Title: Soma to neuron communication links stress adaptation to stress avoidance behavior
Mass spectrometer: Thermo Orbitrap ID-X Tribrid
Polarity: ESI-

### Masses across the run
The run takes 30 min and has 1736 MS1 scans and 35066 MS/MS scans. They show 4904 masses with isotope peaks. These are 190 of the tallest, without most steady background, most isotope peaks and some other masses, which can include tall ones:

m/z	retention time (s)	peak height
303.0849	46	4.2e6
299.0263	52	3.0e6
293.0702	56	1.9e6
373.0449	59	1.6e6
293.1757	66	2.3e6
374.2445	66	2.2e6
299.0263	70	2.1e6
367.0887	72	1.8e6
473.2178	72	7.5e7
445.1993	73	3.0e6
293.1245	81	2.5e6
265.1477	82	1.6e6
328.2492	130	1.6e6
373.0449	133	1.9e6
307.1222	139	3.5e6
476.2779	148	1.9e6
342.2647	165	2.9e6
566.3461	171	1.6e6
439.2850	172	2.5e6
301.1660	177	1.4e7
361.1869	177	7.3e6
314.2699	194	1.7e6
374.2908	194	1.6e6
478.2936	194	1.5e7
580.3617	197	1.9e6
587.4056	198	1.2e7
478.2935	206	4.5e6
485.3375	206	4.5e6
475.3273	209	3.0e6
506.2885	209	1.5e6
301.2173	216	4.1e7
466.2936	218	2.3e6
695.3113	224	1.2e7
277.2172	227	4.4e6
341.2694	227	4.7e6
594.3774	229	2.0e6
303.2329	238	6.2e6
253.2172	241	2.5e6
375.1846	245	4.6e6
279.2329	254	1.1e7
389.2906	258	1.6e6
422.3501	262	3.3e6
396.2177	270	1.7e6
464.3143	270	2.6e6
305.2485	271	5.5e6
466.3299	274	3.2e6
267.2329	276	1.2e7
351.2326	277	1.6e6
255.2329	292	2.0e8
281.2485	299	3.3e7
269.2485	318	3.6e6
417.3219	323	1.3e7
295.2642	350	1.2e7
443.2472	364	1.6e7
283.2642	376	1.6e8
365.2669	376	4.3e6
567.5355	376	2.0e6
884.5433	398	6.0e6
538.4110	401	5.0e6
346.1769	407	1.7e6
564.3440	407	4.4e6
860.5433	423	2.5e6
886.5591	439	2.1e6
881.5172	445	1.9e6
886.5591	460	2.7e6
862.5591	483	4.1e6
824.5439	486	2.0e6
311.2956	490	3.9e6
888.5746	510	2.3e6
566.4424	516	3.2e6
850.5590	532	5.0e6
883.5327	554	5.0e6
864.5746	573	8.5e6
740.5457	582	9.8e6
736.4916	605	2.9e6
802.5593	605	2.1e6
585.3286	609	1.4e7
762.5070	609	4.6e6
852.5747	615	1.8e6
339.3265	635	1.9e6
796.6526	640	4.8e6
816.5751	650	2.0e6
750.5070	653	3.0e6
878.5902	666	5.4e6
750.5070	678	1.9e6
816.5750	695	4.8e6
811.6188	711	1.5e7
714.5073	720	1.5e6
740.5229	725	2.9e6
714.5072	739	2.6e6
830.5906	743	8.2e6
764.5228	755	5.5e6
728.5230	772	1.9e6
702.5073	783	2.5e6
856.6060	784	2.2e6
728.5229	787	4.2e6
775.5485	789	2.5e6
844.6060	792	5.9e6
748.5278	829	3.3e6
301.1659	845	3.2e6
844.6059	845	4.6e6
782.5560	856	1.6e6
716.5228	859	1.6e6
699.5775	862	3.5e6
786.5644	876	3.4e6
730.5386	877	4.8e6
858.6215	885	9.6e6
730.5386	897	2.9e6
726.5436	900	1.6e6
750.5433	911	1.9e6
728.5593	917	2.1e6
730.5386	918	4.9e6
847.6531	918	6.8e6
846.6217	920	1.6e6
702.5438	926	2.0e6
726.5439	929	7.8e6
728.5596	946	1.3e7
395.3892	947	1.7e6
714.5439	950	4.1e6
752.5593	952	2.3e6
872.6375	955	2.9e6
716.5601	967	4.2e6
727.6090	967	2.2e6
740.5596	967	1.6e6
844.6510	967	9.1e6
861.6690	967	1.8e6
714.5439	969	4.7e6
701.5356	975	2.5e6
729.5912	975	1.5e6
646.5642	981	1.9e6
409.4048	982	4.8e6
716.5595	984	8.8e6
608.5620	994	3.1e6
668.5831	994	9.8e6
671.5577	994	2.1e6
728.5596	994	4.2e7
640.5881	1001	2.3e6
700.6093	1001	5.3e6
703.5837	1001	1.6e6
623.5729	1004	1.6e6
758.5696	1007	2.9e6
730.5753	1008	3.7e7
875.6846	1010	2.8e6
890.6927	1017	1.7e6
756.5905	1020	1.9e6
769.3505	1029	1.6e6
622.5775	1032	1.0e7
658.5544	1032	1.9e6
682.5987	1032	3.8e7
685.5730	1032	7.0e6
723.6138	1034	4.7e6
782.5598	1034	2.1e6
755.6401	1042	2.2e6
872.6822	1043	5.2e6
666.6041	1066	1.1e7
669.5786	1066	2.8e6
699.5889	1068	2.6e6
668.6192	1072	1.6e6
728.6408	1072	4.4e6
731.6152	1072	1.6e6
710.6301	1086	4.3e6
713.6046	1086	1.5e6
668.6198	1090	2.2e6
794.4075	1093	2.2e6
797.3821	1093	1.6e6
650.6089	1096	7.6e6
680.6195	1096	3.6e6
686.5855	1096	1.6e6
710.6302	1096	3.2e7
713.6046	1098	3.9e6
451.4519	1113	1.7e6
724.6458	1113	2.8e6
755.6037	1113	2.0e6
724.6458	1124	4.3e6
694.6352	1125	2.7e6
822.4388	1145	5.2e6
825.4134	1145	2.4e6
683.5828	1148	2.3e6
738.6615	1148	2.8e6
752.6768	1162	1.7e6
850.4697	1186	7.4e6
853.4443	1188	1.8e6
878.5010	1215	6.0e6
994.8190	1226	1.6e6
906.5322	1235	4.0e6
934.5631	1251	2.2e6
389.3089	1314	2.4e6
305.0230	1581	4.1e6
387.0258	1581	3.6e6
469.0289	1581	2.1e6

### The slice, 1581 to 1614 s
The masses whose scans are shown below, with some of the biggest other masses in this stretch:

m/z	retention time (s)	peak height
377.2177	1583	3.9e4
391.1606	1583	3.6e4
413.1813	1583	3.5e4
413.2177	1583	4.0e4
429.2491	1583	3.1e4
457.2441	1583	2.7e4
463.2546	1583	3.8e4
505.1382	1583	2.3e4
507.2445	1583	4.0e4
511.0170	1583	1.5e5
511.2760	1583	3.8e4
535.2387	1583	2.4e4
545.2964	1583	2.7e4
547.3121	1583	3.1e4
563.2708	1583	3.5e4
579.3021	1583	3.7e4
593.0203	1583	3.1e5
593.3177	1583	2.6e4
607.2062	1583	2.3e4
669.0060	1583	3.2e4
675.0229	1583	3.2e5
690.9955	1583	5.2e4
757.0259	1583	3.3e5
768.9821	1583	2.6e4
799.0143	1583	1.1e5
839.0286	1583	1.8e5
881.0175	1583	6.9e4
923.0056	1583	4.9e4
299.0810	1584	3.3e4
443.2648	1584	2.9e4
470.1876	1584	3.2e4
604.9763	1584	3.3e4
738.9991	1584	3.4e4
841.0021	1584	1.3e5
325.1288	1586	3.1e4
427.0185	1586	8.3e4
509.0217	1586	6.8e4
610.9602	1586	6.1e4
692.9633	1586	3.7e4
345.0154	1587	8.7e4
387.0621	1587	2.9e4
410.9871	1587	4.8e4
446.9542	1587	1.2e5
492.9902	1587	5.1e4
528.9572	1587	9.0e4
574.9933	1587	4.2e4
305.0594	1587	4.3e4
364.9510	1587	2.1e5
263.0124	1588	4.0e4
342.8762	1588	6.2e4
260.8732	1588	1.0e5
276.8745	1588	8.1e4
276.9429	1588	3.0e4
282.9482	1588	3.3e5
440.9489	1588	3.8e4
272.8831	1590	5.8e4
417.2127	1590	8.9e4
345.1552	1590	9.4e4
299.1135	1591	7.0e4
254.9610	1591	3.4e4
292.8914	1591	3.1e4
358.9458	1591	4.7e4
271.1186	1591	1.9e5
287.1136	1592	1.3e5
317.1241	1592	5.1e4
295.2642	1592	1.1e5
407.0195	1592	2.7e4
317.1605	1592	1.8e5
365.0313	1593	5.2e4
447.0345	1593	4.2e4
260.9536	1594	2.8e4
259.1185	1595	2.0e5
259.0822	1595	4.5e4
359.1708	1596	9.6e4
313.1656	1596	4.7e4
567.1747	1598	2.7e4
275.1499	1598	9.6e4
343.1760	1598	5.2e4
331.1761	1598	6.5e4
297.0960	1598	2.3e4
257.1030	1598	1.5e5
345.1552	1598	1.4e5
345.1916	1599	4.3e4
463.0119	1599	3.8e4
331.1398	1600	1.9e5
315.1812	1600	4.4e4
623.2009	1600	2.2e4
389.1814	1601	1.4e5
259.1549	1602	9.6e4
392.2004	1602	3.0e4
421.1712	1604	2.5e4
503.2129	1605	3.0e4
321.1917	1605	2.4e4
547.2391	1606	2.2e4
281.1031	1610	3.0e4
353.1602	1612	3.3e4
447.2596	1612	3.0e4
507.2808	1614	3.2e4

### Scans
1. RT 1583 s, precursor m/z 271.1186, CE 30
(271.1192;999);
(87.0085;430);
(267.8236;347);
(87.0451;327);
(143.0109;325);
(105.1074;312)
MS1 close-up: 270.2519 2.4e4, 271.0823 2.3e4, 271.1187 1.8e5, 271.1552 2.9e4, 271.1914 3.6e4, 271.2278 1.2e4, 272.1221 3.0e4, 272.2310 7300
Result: Composition C13H19O6-; not identified further. This scan alone may not settle the call.

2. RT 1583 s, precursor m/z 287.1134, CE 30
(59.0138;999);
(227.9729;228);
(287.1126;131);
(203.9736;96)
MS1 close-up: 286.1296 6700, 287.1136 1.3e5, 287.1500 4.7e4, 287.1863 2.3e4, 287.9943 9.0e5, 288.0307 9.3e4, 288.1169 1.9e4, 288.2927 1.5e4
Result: Best ion formula, uncertain: C13H19O7-.

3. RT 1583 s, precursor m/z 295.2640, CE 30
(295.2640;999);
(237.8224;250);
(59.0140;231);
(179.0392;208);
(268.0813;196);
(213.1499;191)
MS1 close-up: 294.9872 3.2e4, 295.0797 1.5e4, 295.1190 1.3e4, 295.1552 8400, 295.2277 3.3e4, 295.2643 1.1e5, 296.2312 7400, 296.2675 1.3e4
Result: Best ion formula, uncertain: C19H35O2-. This scan alone may not settle the call. The spectrum may be mixed.

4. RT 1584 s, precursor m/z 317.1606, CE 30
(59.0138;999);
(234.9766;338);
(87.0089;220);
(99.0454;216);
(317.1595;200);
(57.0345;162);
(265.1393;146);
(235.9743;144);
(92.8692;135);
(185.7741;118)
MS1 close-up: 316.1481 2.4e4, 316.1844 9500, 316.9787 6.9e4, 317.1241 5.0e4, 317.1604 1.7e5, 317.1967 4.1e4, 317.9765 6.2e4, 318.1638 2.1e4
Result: Composition C15H25O7-; not identified further. This scan alone may not settle the call.

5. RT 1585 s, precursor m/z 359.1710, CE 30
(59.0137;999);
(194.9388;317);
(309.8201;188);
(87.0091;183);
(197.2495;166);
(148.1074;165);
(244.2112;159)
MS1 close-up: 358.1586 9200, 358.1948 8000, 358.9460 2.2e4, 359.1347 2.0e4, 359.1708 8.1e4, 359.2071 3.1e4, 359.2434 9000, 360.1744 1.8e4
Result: Best ion formula, uncertain: C17H27O8-. This scan alone may not settle the call. The spectrum may be mixed.

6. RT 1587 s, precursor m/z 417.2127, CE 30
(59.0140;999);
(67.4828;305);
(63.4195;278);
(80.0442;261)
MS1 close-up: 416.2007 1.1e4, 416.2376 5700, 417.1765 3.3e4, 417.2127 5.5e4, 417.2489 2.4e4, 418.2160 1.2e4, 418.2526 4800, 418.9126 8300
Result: Best ion formula, uncertain: C20H33O9-. This scan alone may not settle the call. The spectrum may be mixed.

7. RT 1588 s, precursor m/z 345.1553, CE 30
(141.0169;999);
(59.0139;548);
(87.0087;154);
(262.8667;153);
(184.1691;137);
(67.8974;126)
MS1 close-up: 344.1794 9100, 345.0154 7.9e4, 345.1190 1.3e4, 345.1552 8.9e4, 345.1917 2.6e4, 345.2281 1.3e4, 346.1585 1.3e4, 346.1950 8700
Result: Composition C16H25O8-; not identified further. This scan alone may not settle the call. Some main peaks are unassigned, so the spectrum may be mixed. The spectrum may be mixed.

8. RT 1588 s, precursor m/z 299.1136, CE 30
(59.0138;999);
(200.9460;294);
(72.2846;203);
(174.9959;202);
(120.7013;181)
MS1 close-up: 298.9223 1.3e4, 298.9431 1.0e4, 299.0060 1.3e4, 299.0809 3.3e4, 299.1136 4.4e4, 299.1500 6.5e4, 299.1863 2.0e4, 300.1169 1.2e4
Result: Best ion formula, uncertain: C14H19O7-. The spectrum may be mixed.

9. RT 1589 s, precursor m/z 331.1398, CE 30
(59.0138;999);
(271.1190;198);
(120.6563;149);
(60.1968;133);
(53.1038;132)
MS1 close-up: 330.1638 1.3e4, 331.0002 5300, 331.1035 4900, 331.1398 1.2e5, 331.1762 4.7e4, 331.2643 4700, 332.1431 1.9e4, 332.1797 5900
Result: Losses from the precursor: C2H4O2 to 271.1190. Composition C15H23O8-; not identified further.

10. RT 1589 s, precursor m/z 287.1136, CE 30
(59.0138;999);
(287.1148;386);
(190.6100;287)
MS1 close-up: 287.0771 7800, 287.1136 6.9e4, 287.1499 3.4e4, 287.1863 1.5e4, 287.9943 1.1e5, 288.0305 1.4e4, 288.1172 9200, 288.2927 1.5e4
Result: Composition C13H19O7-; not identified further. This scan alone may not settle the call.

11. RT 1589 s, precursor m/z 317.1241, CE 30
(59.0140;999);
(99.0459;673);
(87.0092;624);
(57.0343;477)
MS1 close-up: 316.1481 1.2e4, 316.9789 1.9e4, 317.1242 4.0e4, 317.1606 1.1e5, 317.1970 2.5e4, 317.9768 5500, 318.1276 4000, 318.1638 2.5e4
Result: Composition C14H21O8-; not identified further.

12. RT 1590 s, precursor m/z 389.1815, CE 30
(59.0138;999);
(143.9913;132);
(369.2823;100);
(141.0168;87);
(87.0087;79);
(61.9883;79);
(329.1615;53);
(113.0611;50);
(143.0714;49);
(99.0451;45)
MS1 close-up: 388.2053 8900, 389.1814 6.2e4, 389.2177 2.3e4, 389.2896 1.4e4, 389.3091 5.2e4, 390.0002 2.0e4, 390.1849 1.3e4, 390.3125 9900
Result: Composition C18H29O9-; not identified further.

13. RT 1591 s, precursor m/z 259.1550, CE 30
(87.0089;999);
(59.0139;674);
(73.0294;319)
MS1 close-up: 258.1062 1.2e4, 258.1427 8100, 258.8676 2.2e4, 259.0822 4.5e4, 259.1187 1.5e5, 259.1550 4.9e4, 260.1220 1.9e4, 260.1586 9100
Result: Composition C13H23O5-; not identified further.

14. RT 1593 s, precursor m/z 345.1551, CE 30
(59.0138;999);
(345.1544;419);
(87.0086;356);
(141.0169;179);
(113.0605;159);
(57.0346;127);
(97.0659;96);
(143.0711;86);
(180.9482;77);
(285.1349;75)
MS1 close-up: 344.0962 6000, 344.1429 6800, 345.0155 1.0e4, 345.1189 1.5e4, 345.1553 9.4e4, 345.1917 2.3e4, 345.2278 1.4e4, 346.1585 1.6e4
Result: Assigned ions: 113.0605 C6H9O2-, 87.0086 C3H3O3-, 59.0138 C2H3O2-, 57.0346 C3H5O-. Best ion formula, uncertain: C16H25O8-.

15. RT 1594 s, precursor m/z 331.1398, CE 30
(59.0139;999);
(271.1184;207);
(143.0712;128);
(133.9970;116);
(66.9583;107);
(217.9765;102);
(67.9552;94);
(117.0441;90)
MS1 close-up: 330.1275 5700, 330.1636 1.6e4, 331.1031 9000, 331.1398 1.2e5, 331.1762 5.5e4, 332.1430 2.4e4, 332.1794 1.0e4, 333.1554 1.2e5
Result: Composition C15H23O8-; not identified further.

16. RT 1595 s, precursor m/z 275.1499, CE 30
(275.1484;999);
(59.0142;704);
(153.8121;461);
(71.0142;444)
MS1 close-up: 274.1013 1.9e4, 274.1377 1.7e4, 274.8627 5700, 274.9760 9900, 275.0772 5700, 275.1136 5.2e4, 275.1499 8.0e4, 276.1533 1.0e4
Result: Composition C13H23O6-; not identified further.

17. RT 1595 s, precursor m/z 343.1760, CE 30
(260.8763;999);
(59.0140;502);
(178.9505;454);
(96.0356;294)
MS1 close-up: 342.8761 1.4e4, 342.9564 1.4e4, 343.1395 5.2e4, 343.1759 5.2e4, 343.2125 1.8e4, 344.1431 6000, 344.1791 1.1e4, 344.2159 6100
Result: Best ion formula, uncertain: C17H27O7-. This scan alone may not settle the call. Some main peaks are unassigned, so the spectrum may be mixed. The spectrum may be mixed.

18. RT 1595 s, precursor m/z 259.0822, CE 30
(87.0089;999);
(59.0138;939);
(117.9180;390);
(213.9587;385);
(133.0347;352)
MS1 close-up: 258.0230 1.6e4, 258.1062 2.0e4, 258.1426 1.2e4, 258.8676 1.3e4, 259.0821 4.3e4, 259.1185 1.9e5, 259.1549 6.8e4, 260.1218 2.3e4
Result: Peaks explained: 87.0089 C3H3O3-, 59.0138 C2H3O2-. Composition C11H15O7-; not identified further.

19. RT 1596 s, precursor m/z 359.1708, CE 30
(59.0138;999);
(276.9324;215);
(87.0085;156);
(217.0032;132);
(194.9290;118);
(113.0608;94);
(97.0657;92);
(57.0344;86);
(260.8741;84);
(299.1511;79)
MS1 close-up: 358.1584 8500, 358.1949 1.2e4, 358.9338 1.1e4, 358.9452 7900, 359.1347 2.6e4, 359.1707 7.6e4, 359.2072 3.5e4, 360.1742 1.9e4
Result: Composition C17H27O8-; not identified further.

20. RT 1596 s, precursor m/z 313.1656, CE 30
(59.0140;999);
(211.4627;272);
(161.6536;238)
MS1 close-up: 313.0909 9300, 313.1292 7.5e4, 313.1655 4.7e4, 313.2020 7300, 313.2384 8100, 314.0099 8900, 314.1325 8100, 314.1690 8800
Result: Best ion formula, uncertain: C16H25O6-. This scan alone may not settle the call. The spectrum may be mixed.

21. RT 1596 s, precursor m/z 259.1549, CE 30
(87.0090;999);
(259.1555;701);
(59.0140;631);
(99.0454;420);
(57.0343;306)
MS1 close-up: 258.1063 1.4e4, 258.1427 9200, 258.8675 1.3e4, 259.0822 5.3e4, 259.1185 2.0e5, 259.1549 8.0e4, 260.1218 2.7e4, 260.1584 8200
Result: Composition C13H23O5-; not identified further.

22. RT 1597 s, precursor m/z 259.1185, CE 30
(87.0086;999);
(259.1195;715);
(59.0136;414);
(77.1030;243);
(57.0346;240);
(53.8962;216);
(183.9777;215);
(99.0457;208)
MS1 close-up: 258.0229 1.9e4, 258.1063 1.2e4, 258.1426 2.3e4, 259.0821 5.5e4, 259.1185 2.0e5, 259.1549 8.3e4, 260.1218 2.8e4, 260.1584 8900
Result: Composition C12H19O6-; not identified further.

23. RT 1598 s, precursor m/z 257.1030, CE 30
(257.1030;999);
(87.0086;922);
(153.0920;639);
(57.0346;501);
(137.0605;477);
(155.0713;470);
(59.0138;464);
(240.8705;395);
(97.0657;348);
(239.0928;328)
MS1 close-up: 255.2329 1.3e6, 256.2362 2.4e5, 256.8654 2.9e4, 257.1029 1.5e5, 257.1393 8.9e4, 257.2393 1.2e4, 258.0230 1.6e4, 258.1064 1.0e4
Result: Peaks explained: 153.0920 C9H13O2-, 87.0086 C3H3O3-. Composition C12H17O6-; not identified further.

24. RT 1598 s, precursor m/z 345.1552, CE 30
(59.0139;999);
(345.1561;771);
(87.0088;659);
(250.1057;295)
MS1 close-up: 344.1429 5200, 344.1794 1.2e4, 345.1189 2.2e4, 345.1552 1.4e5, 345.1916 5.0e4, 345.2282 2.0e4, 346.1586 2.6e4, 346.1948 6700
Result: Fragment formulas: 87.0088 C3H3O3-, 59.0139 C2H3O2-. Composition C16H25O8-; not identified further.

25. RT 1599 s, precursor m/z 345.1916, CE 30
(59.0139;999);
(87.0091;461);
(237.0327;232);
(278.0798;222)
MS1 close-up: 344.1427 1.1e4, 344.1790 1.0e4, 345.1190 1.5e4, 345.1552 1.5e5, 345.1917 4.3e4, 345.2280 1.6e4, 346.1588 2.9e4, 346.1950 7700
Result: Composition C17H29O7-; not identified further.

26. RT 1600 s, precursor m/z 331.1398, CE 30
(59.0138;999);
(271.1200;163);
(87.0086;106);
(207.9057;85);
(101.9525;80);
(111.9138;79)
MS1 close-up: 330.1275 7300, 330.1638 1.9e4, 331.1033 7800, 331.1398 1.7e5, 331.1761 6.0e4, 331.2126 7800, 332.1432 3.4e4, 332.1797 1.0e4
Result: Fragments: 87.0086 C3H3O3-, 59.0138 C2H3O2-. Composition C15H23O8-; not identified further.

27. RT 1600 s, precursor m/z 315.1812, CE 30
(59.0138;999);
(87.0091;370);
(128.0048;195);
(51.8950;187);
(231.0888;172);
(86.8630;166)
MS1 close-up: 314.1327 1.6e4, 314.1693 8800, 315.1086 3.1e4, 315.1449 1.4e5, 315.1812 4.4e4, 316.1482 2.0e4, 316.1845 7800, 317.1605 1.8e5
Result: Composition C16H27O6-; not identified further.

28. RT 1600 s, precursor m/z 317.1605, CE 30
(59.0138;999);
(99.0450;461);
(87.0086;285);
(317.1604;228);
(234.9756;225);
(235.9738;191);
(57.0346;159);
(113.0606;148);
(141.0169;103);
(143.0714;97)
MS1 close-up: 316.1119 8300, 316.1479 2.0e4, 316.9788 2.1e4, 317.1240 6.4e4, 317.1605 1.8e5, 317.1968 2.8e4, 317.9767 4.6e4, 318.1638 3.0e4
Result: Best ion formula, uncertain: C15H25O7-.

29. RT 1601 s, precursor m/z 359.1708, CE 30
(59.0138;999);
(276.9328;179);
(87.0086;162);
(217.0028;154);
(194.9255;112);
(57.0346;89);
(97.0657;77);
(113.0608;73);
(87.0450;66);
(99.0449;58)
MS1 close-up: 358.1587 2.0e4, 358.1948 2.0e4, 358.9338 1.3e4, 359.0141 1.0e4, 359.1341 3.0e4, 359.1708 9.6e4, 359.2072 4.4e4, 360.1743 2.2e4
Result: Peaks explained: 87.0086 C3H3O3-, 59.0138 C2H3O2-. Composition C17H27O8-; not identified further.

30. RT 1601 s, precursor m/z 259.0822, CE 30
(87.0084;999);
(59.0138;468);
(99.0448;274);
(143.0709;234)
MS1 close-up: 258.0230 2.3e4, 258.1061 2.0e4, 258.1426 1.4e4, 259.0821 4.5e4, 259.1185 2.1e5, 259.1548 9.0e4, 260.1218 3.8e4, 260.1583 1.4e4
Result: Composition C11H15O7-; not identified further.

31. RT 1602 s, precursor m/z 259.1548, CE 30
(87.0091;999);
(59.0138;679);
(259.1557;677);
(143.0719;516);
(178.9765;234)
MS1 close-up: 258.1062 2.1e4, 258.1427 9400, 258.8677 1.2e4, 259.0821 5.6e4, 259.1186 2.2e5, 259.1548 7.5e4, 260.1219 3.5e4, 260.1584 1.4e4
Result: Composition C13H23O5-; not identified further.

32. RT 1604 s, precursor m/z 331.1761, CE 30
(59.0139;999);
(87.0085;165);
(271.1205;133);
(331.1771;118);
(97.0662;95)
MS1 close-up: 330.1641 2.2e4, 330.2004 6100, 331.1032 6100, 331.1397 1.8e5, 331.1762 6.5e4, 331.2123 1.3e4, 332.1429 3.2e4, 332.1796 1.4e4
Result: Assigned ions: 87.0085 C3H3O3-, 59.0139 C2H3O2-. Composition C16H27O7-; not identified further.

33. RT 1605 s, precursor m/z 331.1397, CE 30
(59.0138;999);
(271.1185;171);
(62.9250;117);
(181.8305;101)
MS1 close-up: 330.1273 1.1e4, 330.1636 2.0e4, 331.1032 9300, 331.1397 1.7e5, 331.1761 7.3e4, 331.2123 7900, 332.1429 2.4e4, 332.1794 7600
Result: Composition C15H23O8-; not identified further.

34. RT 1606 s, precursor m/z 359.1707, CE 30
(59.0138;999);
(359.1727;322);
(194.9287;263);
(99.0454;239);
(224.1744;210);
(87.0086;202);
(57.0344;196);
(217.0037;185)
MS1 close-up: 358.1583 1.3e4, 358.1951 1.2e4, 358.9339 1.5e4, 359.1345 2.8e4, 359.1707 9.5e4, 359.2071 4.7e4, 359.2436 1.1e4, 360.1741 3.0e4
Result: Composition C17H27O8-; not identified further.

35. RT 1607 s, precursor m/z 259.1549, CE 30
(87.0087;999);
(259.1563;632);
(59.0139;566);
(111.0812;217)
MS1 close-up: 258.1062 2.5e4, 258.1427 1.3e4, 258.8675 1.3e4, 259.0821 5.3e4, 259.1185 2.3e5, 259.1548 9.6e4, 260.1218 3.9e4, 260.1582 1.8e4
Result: Composition C13H23O5-; not identified further.

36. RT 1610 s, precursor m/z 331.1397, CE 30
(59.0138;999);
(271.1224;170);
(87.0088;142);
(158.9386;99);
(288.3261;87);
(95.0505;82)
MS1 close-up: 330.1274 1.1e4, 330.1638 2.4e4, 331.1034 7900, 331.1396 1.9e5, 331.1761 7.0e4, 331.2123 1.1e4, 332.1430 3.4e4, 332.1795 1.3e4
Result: Composition C15H23O8-; not identified further.

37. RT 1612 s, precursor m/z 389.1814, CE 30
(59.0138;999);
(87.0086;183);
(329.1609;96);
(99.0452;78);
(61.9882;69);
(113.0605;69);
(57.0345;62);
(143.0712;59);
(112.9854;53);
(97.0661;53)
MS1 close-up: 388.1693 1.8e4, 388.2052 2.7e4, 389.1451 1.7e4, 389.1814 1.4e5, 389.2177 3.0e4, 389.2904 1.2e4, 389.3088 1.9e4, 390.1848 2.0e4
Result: Composition C18H29O9-; not identified further.

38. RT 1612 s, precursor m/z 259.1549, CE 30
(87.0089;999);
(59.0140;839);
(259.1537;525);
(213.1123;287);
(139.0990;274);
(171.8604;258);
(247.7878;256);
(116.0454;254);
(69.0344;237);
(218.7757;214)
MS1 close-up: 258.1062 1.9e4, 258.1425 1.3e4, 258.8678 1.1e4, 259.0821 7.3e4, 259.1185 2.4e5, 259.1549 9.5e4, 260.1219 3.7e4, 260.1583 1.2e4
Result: Composition C13H23O5-; not identified further.

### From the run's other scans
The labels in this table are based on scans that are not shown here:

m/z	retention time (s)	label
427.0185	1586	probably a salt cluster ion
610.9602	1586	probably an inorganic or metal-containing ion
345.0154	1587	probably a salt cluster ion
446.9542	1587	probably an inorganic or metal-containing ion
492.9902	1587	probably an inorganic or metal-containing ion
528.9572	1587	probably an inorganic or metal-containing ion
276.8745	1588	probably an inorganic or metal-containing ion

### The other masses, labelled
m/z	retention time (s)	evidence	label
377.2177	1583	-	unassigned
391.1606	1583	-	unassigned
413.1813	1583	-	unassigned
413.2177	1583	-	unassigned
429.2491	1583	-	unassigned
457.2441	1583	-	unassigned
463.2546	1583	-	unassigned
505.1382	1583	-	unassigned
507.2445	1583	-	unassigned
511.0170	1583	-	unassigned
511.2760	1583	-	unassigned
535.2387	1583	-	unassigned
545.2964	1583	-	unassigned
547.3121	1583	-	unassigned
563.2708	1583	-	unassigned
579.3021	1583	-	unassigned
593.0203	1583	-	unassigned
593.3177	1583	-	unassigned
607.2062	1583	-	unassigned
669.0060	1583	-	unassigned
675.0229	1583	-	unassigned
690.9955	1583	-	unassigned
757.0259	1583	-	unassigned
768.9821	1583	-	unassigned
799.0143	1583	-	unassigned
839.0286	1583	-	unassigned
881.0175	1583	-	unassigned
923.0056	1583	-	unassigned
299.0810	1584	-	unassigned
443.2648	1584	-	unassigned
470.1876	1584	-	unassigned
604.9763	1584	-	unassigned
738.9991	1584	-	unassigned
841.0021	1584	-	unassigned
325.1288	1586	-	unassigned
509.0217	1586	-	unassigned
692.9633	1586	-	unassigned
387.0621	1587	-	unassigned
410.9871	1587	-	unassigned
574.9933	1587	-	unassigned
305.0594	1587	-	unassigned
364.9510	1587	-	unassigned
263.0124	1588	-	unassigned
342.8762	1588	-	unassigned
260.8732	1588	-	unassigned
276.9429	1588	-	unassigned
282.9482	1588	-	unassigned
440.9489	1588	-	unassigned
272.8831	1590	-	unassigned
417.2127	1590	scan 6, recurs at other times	tentatively C20H33O9- (the spectrum may be mixed) (perhaps background, or a peak's tail)
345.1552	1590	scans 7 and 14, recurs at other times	probably C16H25O8- (the spectrum may be mixed) (perhaps background, or a peak's tail)
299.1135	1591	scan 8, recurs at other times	tentatively C14H19O7- (the spectrum may be mixed) (perhaps background, or a peak's tail)
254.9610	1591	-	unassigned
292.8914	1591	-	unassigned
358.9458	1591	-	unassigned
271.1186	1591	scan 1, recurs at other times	probably C13H19O6- (perhaps background, or a peak's tail)
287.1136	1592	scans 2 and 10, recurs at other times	tentatively C13H19O7- (perhaps background, or a peak's tail)
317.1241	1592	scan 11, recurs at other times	C14H21O8- (perhaps background, or a peak's tail)
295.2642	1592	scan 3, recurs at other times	tentatively C19H35O2- (the spectrum may be mixed) (perhaps background, or a peak's tail)
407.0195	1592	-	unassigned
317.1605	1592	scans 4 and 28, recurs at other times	probably C15H25O7- (perhaps background, or a peak's tail)
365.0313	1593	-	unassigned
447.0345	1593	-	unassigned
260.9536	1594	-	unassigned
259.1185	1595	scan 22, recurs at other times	C12H19O6- (perhaps background, or a peak's tail)
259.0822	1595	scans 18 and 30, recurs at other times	C11H15O7- (perhaps background, or a peak's tail)
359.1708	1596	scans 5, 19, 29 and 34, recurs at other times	tentatively C17H27O8- (the spectrum may be mixed) (perhaps background, or a peak's tail)
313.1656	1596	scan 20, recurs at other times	tentatively C16H25O6- (the spectrum may be mixed) (perhaps background, or a peak's tail)
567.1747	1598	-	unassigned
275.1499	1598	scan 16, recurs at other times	C13H23O6- (perhaps background, or a peak's tail)
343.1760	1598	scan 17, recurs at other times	tentatively C17H27O7- (the spectrum may be mixed) (perhaps background, or a peak's tail)
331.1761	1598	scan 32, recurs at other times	C16H27O7- (perhaps background, or a peak's tail)
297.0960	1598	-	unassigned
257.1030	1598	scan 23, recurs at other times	C12H17O6- (perhaps background, or a peak's tail)
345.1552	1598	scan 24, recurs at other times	C16H25O8- (perhaps background, or a peak's tail)
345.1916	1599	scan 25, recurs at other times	C17H29O7- (perhaps background, or a peak's tail)
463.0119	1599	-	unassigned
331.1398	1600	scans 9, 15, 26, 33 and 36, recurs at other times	C15H23O8- (perhaps background, or a peak's tail)
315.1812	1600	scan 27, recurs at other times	C16H27O6- (perhaps background, or a peak's tail)
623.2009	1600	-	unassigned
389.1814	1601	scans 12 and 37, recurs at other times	C18H29O9- (perhaps background, or a peak's tail)
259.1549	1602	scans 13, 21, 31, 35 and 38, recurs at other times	C13H23O5- (perhaps background, or a peak's tail)
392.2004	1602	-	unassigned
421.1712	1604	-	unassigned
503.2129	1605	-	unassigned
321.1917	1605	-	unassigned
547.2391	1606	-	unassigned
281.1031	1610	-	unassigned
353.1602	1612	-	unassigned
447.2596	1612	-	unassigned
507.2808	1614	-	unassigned